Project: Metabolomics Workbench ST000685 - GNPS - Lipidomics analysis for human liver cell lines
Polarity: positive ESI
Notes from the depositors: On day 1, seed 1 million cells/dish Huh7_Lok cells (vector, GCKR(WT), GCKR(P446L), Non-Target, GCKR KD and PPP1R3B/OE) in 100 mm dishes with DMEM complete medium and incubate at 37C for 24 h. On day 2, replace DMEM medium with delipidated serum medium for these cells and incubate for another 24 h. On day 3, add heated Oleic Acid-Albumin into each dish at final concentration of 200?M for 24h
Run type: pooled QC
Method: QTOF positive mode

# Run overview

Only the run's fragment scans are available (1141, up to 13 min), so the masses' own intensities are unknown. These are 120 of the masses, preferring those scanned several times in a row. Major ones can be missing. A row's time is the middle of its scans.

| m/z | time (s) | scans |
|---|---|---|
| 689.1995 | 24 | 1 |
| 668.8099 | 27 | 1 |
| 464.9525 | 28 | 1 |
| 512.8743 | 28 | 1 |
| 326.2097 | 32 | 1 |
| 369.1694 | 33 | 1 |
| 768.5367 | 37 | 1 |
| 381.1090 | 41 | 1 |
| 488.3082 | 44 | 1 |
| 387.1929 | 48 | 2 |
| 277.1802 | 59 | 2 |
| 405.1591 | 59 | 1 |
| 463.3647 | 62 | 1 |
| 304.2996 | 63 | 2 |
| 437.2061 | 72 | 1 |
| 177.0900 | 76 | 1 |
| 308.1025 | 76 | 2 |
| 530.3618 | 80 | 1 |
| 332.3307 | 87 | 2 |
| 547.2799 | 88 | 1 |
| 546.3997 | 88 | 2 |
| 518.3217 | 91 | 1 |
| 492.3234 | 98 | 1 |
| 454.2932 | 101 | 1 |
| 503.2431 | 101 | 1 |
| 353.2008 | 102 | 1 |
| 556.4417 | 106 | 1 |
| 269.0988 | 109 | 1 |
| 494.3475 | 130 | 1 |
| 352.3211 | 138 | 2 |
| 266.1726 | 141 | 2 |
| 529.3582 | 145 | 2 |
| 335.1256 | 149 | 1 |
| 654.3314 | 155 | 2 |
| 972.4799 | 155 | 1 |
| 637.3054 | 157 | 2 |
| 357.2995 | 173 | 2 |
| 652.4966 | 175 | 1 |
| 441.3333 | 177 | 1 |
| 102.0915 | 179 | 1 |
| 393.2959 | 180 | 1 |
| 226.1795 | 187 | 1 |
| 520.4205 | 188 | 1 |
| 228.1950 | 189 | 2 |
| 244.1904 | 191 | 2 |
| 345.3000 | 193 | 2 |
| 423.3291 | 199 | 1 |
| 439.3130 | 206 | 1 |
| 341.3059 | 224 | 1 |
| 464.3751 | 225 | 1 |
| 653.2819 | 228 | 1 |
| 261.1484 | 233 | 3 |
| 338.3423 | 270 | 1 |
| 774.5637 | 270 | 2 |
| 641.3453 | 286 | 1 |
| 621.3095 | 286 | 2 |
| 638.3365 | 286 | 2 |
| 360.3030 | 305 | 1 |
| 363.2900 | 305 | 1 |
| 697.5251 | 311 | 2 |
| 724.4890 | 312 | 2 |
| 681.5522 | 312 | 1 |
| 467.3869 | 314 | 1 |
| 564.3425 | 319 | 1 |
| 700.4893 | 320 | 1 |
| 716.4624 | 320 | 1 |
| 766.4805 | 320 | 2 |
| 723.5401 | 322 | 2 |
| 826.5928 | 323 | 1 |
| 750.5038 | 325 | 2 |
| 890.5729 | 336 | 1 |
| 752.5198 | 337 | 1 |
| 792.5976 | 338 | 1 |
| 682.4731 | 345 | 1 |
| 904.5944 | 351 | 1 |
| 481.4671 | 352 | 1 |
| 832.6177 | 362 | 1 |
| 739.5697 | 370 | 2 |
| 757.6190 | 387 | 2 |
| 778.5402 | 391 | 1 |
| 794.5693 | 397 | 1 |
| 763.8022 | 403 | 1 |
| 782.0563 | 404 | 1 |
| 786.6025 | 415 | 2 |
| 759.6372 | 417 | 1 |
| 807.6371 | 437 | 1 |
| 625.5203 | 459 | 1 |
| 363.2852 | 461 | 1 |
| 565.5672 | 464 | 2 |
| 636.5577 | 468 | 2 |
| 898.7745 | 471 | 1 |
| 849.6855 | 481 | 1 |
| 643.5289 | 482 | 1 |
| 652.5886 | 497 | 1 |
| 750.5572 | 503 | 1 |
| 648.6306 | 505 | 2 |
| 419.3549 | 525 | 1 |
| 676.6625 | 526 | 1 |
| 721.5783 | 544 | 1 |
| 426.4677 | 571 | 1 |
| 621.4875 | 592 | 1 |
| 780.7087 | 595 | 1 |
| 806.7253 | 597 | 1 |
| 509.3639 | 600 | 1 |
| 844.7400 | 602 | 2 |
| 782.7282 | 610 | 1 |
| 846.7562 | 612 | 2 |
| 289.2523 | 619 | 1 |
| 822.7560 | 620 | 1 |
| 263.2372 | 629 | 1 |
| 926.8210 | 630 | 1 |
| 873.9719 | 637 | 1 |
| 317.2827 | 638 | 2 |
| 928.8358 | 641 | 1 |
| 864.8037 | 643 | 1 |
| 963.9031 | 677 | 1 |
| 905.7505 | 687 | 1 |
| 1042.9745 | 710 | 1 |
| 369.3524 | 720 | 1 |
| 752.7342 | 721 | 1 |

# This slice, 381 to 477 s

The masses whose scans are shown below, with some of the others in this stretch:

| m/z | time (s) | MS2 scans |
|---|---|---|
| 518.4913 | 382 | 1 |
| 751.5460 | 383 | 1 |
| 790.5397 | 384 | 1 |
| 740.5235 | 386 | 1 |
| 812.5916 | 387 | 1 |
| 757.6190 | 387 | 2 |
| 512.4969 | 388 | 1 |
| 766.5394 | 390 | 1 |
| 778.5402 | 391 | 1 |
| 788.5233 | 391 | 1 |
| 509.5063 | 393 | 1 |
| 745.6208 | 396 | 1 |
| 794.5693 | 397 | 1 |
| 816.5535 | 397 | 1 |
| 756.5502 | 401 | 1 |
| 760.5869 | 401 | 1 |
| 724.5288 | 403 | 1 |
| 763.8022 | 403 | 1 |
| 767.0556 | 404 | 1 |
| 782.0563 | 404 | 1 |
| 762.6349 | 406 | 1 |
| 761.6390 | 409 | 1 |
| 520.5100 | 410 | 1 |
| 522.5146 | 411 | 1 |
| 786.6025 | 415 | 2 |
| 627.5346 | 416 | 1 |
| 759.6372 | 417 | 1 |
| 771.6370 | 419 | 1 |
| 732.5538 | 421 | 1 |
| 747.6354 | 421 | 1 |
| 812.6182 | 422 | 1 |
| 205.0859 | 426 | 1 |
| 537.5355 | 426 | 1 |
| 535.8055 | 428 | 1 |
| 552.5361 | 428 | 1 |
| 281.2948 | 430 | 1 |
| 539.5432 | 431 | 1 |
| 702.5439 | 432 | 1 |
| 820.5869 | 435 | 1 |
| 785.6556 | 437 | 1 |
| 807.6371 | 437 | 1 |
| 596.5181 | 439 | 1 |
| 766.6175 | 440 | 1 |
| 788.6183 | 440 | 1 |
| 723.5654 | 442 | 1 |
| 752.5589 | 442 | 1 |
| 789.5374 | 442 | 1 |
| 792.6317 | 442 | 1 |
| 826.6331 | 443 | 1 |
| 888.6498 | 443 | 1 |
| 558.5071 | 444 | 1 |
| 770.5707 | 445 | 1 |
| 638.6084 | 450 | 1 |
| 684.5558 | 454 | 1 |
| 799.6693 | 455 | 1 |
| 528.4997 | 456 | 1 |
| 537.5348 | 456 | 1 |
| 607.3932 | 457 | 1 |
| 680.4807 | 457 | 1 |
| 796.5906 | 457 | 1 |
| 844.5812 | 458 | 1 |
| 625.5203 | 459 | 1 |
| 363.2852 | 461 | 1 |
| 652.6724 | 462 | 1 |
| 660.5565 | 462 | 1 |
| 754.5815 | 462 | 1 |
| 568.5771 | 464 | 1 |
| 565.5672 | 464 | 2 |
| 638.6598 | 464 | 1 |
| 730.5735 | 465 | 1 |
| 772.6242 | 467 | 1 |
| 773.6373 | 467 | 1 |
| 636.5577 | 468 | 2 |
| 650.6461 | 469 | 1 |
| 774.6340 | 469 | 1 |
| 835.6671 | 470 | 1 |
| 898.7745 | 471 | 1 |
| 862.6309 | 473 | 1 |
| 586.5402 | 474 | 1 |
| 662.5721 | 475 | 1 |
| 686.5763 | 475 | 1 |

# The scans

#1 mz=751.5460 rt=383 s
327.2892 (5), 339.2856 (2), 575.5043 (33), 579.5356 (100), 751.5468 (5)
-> Tentative composition C40H80O10P+.
Assigned peaks:
- 327.2892 C20H39O3+
- 575.5043 C37H67O4+
- 579.5356 C37H71O4+ (C3H9O6P lost)
- 751.5468 precursor

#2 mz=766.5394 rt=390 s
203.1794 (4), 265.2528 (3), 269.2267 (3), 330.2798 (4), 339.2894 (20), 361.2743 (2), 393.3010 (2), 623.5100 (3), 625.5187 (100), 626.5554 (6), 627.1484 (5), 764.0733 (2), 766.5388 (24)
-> [M+H]+ of PE 38:5, C43H76NO8P (rule-based lipid annotation).
Assigned peaks:
- 330.2798 C22H36NO+
- 339.2894 C21H39O3+
- 625.5187 C41H69O4+ (C2H8NO4P lost)
- 766.5388 precursor

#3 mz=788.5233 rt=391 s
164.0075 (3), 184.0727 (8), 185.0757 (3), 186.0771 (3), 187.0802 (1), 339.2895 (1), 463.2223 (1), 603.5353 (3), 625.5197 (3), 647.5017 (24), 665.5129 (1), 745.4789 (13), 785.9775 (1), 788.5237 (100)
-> Appears at about the same time as scan 2, and together they fit one molecule, C43H76NO8P, as [M+H]+ there and [M+Na]+ here. So this ion is probably C43H76NNaO8P+.
Assigned peaks:
- 164.0075 C2H8NNaO4P+
- 186.0771 C8H12NO4+
- 745.4789 C41H71NaO8P+ (C2H5N lost)
- 788.5237 precursor

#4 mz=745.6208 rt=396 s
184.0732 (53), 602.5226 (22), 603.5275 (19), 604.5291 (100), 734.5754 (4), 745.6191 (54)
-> Fragments are those of a sphingomyelin. Mass fits SM 37:1;O2, C42H85N2O6P, as [M+H]+. Sum composition; the individual chains are not resolved.
Assigned peaks:
- 184.0732 C5H15NO4P+
- 745.6191 precursor

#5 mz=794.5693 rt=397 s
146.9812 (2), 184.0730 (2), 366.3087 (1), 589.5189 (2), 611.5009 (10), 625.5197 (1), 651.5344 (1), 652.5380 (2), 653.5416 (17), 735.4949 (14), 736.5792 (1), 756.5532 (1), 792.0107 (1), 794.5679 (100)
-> Tentative composition C43H82NNaO8P+.
Assigned peaks:
- 146.9812 C2H5NaO4P+
- 735.4949 C40H73NaO8P+ (C3H9N lost)
- 794.5679 precursor

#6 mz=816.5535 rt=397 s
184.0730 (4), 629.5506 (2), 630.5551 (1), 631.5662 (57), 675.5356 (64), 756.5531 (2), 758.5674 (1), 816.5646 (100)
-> Tentative composition C45H80NNaO8P+. This spectrum alone may not be enough to confirm it. (p = 0.63)

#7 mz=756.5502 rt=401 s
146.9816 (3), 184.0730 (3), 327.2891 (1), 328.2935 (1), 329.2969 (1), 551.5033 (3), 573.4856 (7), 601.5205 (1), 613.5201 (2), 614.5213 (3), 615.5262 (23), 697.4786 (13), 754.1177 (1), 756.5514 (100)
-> Composition C42H79NO8P+; not identified further. (p = 0.96). Likely class: Glycerophospholipids.
Assigned peaks:
- 184.0730 C5H15NO4P+
- 551.5033 C35H67O4+
- 573.4856 C37H65O4+ (C5H14NO4P lost)
- 613.5201 C40H69O4+
- 697.4786 C39H70O8P+ (C3H9N lost)
- 756.5514 precursor

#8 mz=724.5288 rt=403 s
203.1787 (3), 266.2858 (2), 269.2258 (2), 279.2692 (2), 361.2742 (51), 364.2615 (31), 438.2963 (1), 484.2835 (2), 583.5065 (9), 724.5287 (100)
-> Tentatively the lipid PE O-36:5 (C41H74NO7P, [M+H]+). (p = 0.59).
Assigned peaks:
- 203.1787 C15H23+
- 266.2858 C18H36N+
- 269.2258 C20H29+
- 361.2742 C23H37O3+
- 583.5065 C39H67O3+ (C2H8NO4P lost)
- 724.5287 precursor

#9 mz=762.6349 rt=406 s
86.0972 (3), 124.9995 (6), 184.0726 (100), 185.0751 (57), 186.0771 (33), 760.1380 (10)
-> ether phosphatidylcholine; PC O-35:0; C43H88NO7P; [M+H]+. Sum composition; the individual chains are not resolved.
Assigned peaks:
- 124.9995 C2H6O4P+
- 184.0726 C5H15NO4P+

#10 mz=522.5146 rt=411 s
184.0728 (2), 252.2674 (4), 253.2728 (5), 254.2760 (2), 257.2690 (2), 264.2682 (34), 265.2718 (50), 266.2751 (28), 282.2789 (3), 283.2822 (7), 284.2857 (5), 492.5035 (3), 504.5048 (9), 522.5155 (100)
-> Tentative composition C34H66NO2+. What was isolated is the M+2 isotope of that ion.

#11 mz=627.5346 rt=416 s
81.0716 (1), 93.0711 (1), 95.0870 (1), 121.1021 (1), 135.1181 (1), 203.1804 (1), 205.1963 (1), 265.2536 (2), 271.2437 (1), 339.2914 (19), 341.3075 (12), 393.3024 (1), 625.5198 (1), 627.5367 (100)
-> Tentative composition C41H71O4+. (p = 0.59). Likely class: Glycerolipids.
Assigned peaks:
- 93.0711 C7H9+
- 121.1021 C9H13+
- 135.1181 C10H15+
- 203.1804 C15H23+
- 205.1963 C15H25+
- 265.2536 C18H33O+
- 271.2437 C20H31+
- 339.2914 C21H39O3+
- 341.3075 C21H41O3+
- 393.3024 C24H41O4+
- 627.5367 precursor

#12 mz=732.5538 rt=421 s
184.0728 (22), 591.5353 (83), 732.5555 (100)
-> Composition C40H79NO8P+; not identified further. (p = 0.98). Likely class: Glycerophospholipids.
Assigned peaks:
- 184.0728 C5H15NO4P+
- 591.5353 C38H71O4+ (C2H8NO4P lost)
- 732.5555 precursor

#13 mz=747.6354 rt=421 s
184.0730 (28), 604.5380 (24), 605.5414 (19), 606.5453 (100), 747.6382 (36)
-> Formula candidates: C42H88N2O6P+, score 0.15.

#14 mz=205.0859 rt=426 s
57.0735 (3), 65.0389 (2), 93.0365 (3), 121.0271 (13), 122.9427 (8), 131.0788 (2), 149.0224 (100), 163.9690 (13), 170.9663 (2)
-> Likely Monobutyl phthalate, CCCCOC(=O)c1ccccc1C(=O)O or a close isomer (C12H14O4, [M+H-H2O]+). (p = 0.83). Likely class: Benzene and substituted derivatives.
Ranked candidates for C12H14O4 [M+H-H2O]+:
- 0.39 Monobutyl phthalate, CCCCOC(=O)c1ccccc1C(=O)O
- 0.61 not listed
Assigned peaks:
- 121.0271 C7H5O2+ (C5H8O lost)
- 149.0224 C8H5O3+ (C4H8 lost)

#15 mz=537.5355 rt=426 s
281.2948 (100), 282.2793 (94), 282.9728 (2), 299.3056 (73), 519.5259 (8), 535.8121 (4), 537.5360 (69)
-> Likely N-[2-(hexadecanoylamino)ethyl]hexadecanamide, CCCCCCCCCCCCCCCC(=O)NCCNC(=O)CCCCCCCCCCCCCCC or a close isomer (C34H68N2O2, [M+H]+). (p = 0.72). Likely class: Fatty Acyls.
Assigned peaks:
- 281.2948 C18H37N2+
- 282.2793 C18H36NO+
- 299.3056 C18H39N2O+
- 519.5259 C34H67N2O+ (H2O lost)
- 537.5360 precursor

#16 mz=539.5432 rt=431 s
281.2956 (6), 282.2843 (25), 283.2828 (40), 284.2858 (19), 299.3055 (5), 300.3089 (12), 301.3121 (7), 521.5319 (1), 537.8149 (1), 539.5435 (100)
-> Tentative composition C34H69N2O2+. What was isolated is the M+2 isotope of that ion.

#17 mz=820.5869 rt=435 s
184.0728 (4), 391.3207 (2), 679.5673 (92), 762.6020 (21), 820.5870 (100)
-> [M+H]+ of PE 42:6, C47H82NO8P (rule-based lipid annotation).
Assigned peaks:
- 679.5673 C45H75O4+ (C2H8NO4P lost)
- 820.5870 precursor

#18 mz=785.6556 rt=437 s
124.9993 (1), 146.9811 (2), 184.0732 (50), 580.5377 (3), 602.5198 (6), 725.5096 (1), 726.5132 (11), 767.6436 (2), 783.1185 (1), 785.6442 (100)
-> Lipid SM 40:2;O2 (C45H89N2O6P, [M+H]+); chains and positions are not fixed. (p = 0.98).
Assigned peaks:
- 184.0732 C5H15NO4P+
- 785.6442 precursor

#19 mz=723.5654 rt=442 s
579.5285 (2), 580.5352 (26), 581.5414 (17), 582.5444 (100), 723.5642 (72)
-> Formula candidates: C38H80N2O8P+, score 0.14. Neutral losses: C2H8NO4P to 582.5444.

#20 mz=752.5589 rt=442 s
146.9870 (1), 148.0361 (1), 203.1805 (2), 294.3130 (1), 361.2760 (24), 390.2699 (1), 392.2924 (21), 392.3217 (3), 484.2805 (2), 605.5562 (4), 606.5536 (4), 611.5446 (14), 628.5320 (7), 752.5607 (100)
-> Lipid PE O-38:5 (C43H78NO7P, [M+H]+); chains and positions are not fixed. (p = 0.95).
Assigned peaks:
- 203.1805 C15H23+
- 294.3130 C20H40N+
- 484.2805 C25H43NO6P+
- 611.5446 C41H71O3+ (C2H8NO4P lost)
- 628.5320 C40H70NO4+ (C3H9O3P lost)
- 752.5607 precursor

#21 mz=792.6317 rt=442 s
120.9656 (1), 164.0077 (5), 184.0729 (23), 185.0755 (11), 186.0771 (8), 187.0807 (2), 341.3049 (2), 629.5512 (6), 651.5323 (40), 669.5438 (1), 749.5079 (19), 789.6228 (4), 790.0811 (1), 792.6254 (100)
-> Tentative composition C47H87NO6P+. Another ion of the same compound would help confirm this. (p = 0.55).
Assigned peaks:
- 184.0729 C5H15NO4P+
- 792.6254 precursor

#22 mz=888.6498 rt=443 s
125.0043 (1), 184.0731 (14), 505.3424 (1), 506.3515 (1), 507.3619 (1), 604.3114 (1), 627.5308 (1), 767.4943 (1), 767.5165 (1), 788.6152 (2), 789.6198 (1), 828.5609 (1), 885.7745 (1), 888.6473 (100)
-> Fragments are those of a phosphatidylcholine. Mass fits PC 44:7, C52H90NO8P, as [M+H]+. Only the total of carbons and double bonds is known.
Assigned peaks:
- 184.0731 C5H15NO4P+
- 505.3424 C30H50O4P+
- 507.3619 C30H52O4P+
- 888.6473 precursor

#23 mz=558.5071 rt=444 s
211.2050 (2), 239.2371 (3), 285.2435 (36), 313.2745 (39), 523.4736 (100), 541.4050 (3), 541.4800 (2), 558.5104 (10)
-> diacylglycerol; DG 14:0_16:0; C33H64O5; [M+NH4]+.
Assigned peaks:
- 285.2435 C17H33O3+
- 313.2745 C19H37O3+
- 523.4736 C33H63O4+ (H2O + NH3 lost)
- 558.5104 precursor

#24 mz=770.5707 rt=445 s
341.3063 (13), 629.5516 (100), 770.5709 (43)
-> Fragments are those of a phosphatidylethanolamine. Mass fits PE 38:3, C43H80NO8P, as [M+H]+.
Assigned peaks:
- 341.3063 C21H41O3+
- 629.5516 C41H73O4+ (C2H8NO4P lost)
- 770.5709 precursor

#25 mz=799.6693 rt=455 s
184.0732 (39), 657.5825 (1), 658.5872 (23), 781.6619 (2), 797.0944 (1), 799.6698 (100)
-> Lipid: SM 41:2;O2 (C46H91N2O6P, [M+H]+).
Assigned peaks:
- 184.0732 C5H15NO4P+
- 658.5872 C39H81NO4P+ (C7H11NO2 lost)
- 781.6619 C46H90N2O5P+ (H2O lost)
- 799.6698 precursor

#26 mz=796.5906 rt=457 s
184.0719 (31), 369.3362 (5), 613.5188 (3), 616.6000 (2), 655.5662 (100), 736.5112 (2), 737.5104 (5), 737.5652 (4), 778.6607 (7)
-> Composition C45H83NO8P+; not identified further. (p = 1.00). Likely class: Glycerophospholipids.
Assigned peaks:
- 184.0719 C5H15NO4P+
- 369.3362 C23H45O3+
- 655.5662 C43H75O4+ (C2H8NO4P lost)
- 737.5104 C42H74O8P+ (C3H9N lost)

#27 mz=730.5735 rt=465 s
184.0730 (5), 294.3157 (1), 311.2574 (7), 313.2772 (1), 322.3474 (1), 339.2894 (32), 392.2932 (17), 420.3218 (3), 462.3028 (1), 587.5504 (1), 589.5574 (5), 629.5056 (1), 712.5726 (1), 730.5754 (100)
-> Composition C41H81NO7P+; not identified further. (p = 1.00). Likely class: Glycerophospholipids.
Assigned peaks:
- 184.0730 C5H15NO4P+
- 294.3157 C20H40N+
- 311.2574 C19H35O3+
- 339.2894 C21H39O3+
- 420.3218 C22H47NO4P+
- 589.5574 C39H73O3+ (C2H8NO4P lost)
- 730.5754 precursor

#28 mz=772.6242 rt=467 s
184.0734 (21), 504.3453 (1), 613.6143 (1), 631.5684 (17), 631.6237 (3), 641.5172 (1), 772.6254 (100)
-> Lipid: PC O-36:2 (C44H86NO7P, [M+H]+). Sum composition; the individual chains are not resolved.
Assigned peaks:
- 184.0734 C5H15NO4P+
- 613.6143 C39H81O4+ (C5H6NO3P lost)
- 631.5684 C41H75O4+
- 772.6254 precursor

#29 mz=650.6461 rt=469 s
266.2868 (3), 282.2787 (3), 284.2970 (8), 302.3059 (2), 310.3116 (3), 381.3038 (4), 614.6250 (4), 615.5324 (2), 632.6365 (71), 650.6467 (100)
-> C42H84NO3+; most likely C42H83NO3 as [M+H]+. No structure assigned. (p = 0.97). Likely class: Sphingolipids.
Assigned peaks:
- 282.2787 C18H36NO+
- 284.2970 C18H38NO+
- 310.3116 C20H40NO+
- 614.6250 C42H80NO+ (2 H2O lost)
- 632.6365 C42H82NO2+ (H2O lost)
- 650.6467 precursor

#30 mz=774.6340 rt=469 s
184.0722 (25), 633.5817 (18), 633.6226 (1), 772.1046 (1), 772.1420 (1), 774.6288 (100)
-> Level 3: PC O-36:1 | C44H88NO7P | [M+H]+. Sum composition; the individual chains are not resolved.
Assigned peaks:
- 184.0722 C5H15NO4P+
- 633.5817 C41H77O4+
- 774.6288 precursor

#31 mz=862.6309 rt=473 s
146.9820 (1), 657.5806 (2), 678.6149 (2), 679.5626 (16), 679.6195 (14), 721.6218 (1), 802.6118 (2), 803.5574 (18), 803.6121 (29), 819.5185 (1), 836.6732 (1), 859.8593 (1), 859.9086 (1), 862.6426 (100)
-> C50H89NO8P+; most likely C50H88NO8P as [M+H]+. No structure assigned. (p = 0.85).
Assigned peaks:
- 657.5806 C43H77O4+
- 802.6118 C48H85NO6P+ (C2H4O2 lost)
- 803.5574 C47H80O8P+ (C3H9N lost)

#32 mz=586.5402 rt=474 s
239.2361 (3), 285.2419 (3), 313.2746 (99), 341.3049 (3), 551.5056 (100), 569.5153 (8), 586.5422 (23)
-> diacylglycerol; DG 16:0_16:0; C35H68O5; [M+NH4]+. The spectrum gives chain length, not branching or attachment site.
Assigned peaks:
- 313.2746 C19H37O3+
- 551.5056 C35H67O4+ (H2O + NH3 lost)
- 569.5153 C35H69O5+ (NH3 lost)
- 586.5422 precursor

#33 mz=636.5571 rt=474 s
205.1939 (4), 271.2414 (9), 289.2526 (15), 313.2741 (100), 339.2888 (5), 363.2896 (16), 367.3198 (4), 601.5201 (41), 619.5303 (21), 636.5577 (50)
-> Level 3: DG 16:0_20:3 | C39H70O5 | [M+NH4]+. Double-bond positions are not determined.
Assigned peaks:
- 271.2414 C20H31+
- 289.2526 C20H33O+
- 313.2741 C19H37O3+
- 339.2888 C21H39O3+
- 363.2896 C23H39O3+
- 601.5201 C39H69O4+ (H2O + NH3 lost)
- 619.5303 C39H71O5+ (NH3 lost)
- 636.5577 precursor

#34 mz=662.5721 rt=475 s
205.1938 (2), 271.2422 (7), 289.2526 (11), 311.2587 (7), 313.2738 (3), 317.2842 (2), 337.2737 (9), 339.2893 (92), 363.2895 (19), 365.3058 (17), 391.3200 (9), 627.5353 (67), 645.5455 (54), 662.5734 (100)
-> [M+NH4]+ of DG 38:4, C41H72O5 (rule-based lipid annotation).
Assigned peaks:
- 271.2422 C20H31+
- 289.2526 C20H33O+
- 311.2587 C19H35O3+
- 337.2737 C21H37O3+
- 339.2893 C21H39O3+
- 363.2895 C23H39O3+
- 365.3058 C23H41O3+
- 391.3200 C25H43O3+
- 627.5353 C41H71O4+ (H2O + NH3 lost)
- 645.5455 C41H73O5+ (NH3 lost)
- 662.5734 precursor

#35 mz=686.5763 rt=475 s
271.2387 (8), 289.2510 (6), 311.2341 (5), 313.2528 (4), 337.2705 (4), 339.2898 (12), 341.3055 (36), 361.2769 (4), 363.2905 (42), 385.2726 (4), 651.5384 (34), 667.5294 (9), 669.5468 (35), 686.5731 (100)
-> [M+NH4]+ of DG 40:6, C43H72O5 (rule-based lipid annotation).
Assigned peaks:
- 289.2510 C20H33O+
- 311.2341 C22H31O+
- 313.2528 C22H33O+
- 337.2705 C21H37O3+
- 339.2898 C21H39O3+
- 341.3055 C21H41O3+
- 363.2905 C23H39O3+
- 385.2726 C25H37O3+
- 651.5384 C43H71O4+ (H2O + NH3 lost)
- 669.5468 C43H73O5+ (NH3 lost)
- 686.5731 precursor

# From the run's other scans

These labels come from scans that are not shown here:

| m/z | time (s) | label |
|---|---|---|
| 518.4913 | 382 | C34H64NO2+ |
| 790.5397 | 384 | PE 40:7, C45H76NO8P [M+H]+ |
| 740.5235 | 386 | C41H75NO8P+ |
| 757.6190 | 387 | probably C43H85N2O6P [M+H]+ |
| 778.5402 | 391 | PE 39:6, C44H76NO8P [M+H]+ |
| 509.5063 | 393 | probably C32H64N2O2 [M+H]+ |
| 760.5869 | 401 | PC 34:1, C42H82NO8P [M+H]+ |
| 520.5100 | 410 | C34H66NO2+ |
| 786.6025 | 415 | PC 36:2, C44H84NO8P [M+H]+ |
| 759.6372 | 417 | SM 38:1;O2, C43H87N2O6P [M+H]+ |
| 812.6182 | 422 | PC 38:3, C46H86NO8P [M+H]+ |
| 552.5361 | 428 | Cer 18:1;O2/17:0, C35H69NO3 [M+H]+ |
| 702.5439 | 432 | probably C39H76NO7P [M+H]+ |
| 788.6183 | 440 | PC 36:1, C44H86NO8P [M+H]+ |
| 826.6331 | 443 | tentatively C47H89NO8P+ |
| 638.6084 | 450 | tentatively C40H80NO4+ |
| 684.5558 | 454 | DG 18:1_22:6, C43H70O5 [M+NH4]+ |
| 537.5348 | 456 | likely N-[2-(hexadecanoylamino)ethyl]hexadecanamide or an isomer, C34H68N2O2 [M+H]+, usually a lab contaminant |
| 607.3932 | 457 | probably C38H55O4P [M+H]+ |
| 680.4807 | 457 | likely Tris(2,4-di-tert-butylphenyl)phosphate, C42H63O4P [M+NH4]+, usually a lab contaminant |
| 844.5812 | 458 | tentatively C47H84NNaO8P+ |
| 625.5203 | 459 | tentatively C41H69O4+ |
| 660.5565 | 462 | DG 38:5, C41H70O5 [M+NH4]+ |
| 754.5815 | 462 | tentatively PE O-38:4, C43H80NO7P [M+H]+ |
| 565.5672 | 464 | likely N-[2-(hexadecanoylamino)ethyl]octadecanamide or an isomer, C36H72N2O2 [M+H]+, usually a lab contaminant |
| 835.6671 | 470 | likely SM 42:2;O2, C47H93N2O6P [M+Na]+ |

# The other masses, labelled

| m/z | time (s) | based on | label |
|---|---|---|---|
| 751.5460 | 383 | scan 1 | tentatively C40H80O10P+ |
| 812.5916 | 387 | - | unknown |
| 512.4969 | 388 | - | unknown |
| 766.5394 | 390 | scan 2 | PE 38:5, C43H76NO8P [M+H]+ |
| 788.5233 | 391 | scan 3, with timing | probably [M+Na]+ of the molecule that gives 766.5394 (PE 38:5) |
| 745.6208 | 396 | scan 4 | SM 37:1;O2, C42H85N2O6P [M+H]+ |
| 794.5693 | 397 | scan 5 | tentatively C43H82NNaO8P+ |
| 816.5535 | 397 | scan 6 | tentatively C45H80NNaO8P+ |
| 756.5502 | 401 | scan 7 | C42H79NO8P+ |
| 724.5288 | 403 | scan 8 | tentatively PE O-36:5, C41H74NO7P [M+H]+ |
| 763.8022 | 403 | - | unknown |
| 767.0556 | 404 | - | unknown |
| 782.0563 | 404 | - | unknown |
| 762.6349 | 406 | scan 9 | PC O-35:0, C43H88NO7P [M+H]+ |
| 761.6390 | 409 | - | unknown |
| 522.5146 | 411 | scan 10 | perhaps an isotope peak of C34H66NO2+ |
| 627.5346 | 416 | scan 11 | tentatively C41H71O4+ |
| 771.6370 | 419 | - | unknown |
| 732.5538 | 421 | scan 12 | C40H79NO8P+ |
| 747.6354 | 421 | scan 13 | unknown |
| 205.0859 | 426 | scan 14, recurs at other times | likely Monobutyl phthalate or an isomer, C12H14O4 [M+H-H2O]+, usually a lab contaminant (perhaps background, or a peak's tail) |
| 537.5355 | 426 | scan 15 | likely N-[2-(hexadecanoylamino)ethyl]hexadecanamide or an isomer, C34H68N2O2 [M+H]+, usually a lab contaminant |
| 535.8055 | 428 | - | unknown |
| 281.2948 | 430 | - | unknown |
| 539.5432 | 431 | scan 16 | perhaps an isotope peak of C34H69N2O2+ |
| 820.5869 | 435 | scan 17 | PE 42:6, C47H82NO8P [M+H]+ |
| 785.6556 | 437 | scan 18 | SM 40:2;O2, C45H89N2O6P [M+H]+ |
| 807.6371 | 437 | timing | probably [M+Na]+ of the molecule that gives 785.6556 (SM 40:2;O2) |
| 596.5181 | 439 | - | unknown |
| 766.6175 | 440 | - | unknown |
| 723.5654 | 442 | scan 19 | unknown |
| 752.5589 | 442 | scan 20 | PE O-38:5, C43H78NO7P [M+H]+ |
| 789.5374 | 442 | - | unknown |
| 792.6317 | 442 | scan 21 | tentatively C47H87NO6P+ |
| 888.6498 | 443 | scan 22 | PC 44:7, C52H90NO8P [M+H]+ |
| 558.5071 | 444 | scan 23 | DG 14:0_16:0, C33H64O5 [M+NH4]+ |
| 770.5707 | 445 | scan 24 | PE 38:3, C43H80NO8P [M+H]+ |
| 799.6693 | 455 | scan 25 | SM 41:2;O2, C46H91N2O6P [M+H]+ |
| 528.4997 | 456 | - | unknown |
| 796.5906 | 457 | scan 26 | C45H83NO8P+ |
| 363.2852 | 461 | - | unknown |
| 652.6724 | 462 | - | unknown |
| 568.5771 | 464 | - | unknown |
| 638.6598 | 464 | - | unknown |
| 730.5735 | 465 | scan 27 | C41H81NO7P+ |
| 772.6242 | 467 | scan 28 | PC O-36:2, C44H86NO7P [M+H]+ |
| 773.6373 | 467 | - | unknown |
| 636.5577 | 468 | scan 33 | DG 16:0_20:3, C39H70O5 [M+NH4]+ |
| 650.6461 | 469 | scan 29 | probably C42H83NO3 [M+H]+ |
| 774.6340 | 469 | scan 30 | PC O-36:1, C44H88NO7P [M+H]+ |
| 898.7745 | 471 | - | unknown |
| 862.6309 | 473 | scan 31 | probably C50H88NO8P [M+H]+ |
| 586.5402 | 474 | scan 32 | DG 16:0_16:0, C35H68O5 [M+NH4]+ |
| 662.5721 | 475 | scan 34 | DG 38:4, C41H72O5 [M+NH4]+ |
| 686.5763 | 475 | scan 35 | DG 40:6, C43H72O5 [M+NH4]+ |

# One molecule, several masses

- At 390 s, 2 masses probably come from one molecule, PE 38:5 (C43H76NO8P): 766.5394 [M+H]+ and 788.5233 [M+Na]+.
- At 437 s, 2 masses probably come from one molecule, SM 40:2;O2 (C45H89N2O6P): 785.6556 [M+H]+ and 807.6371 [M+Na]+.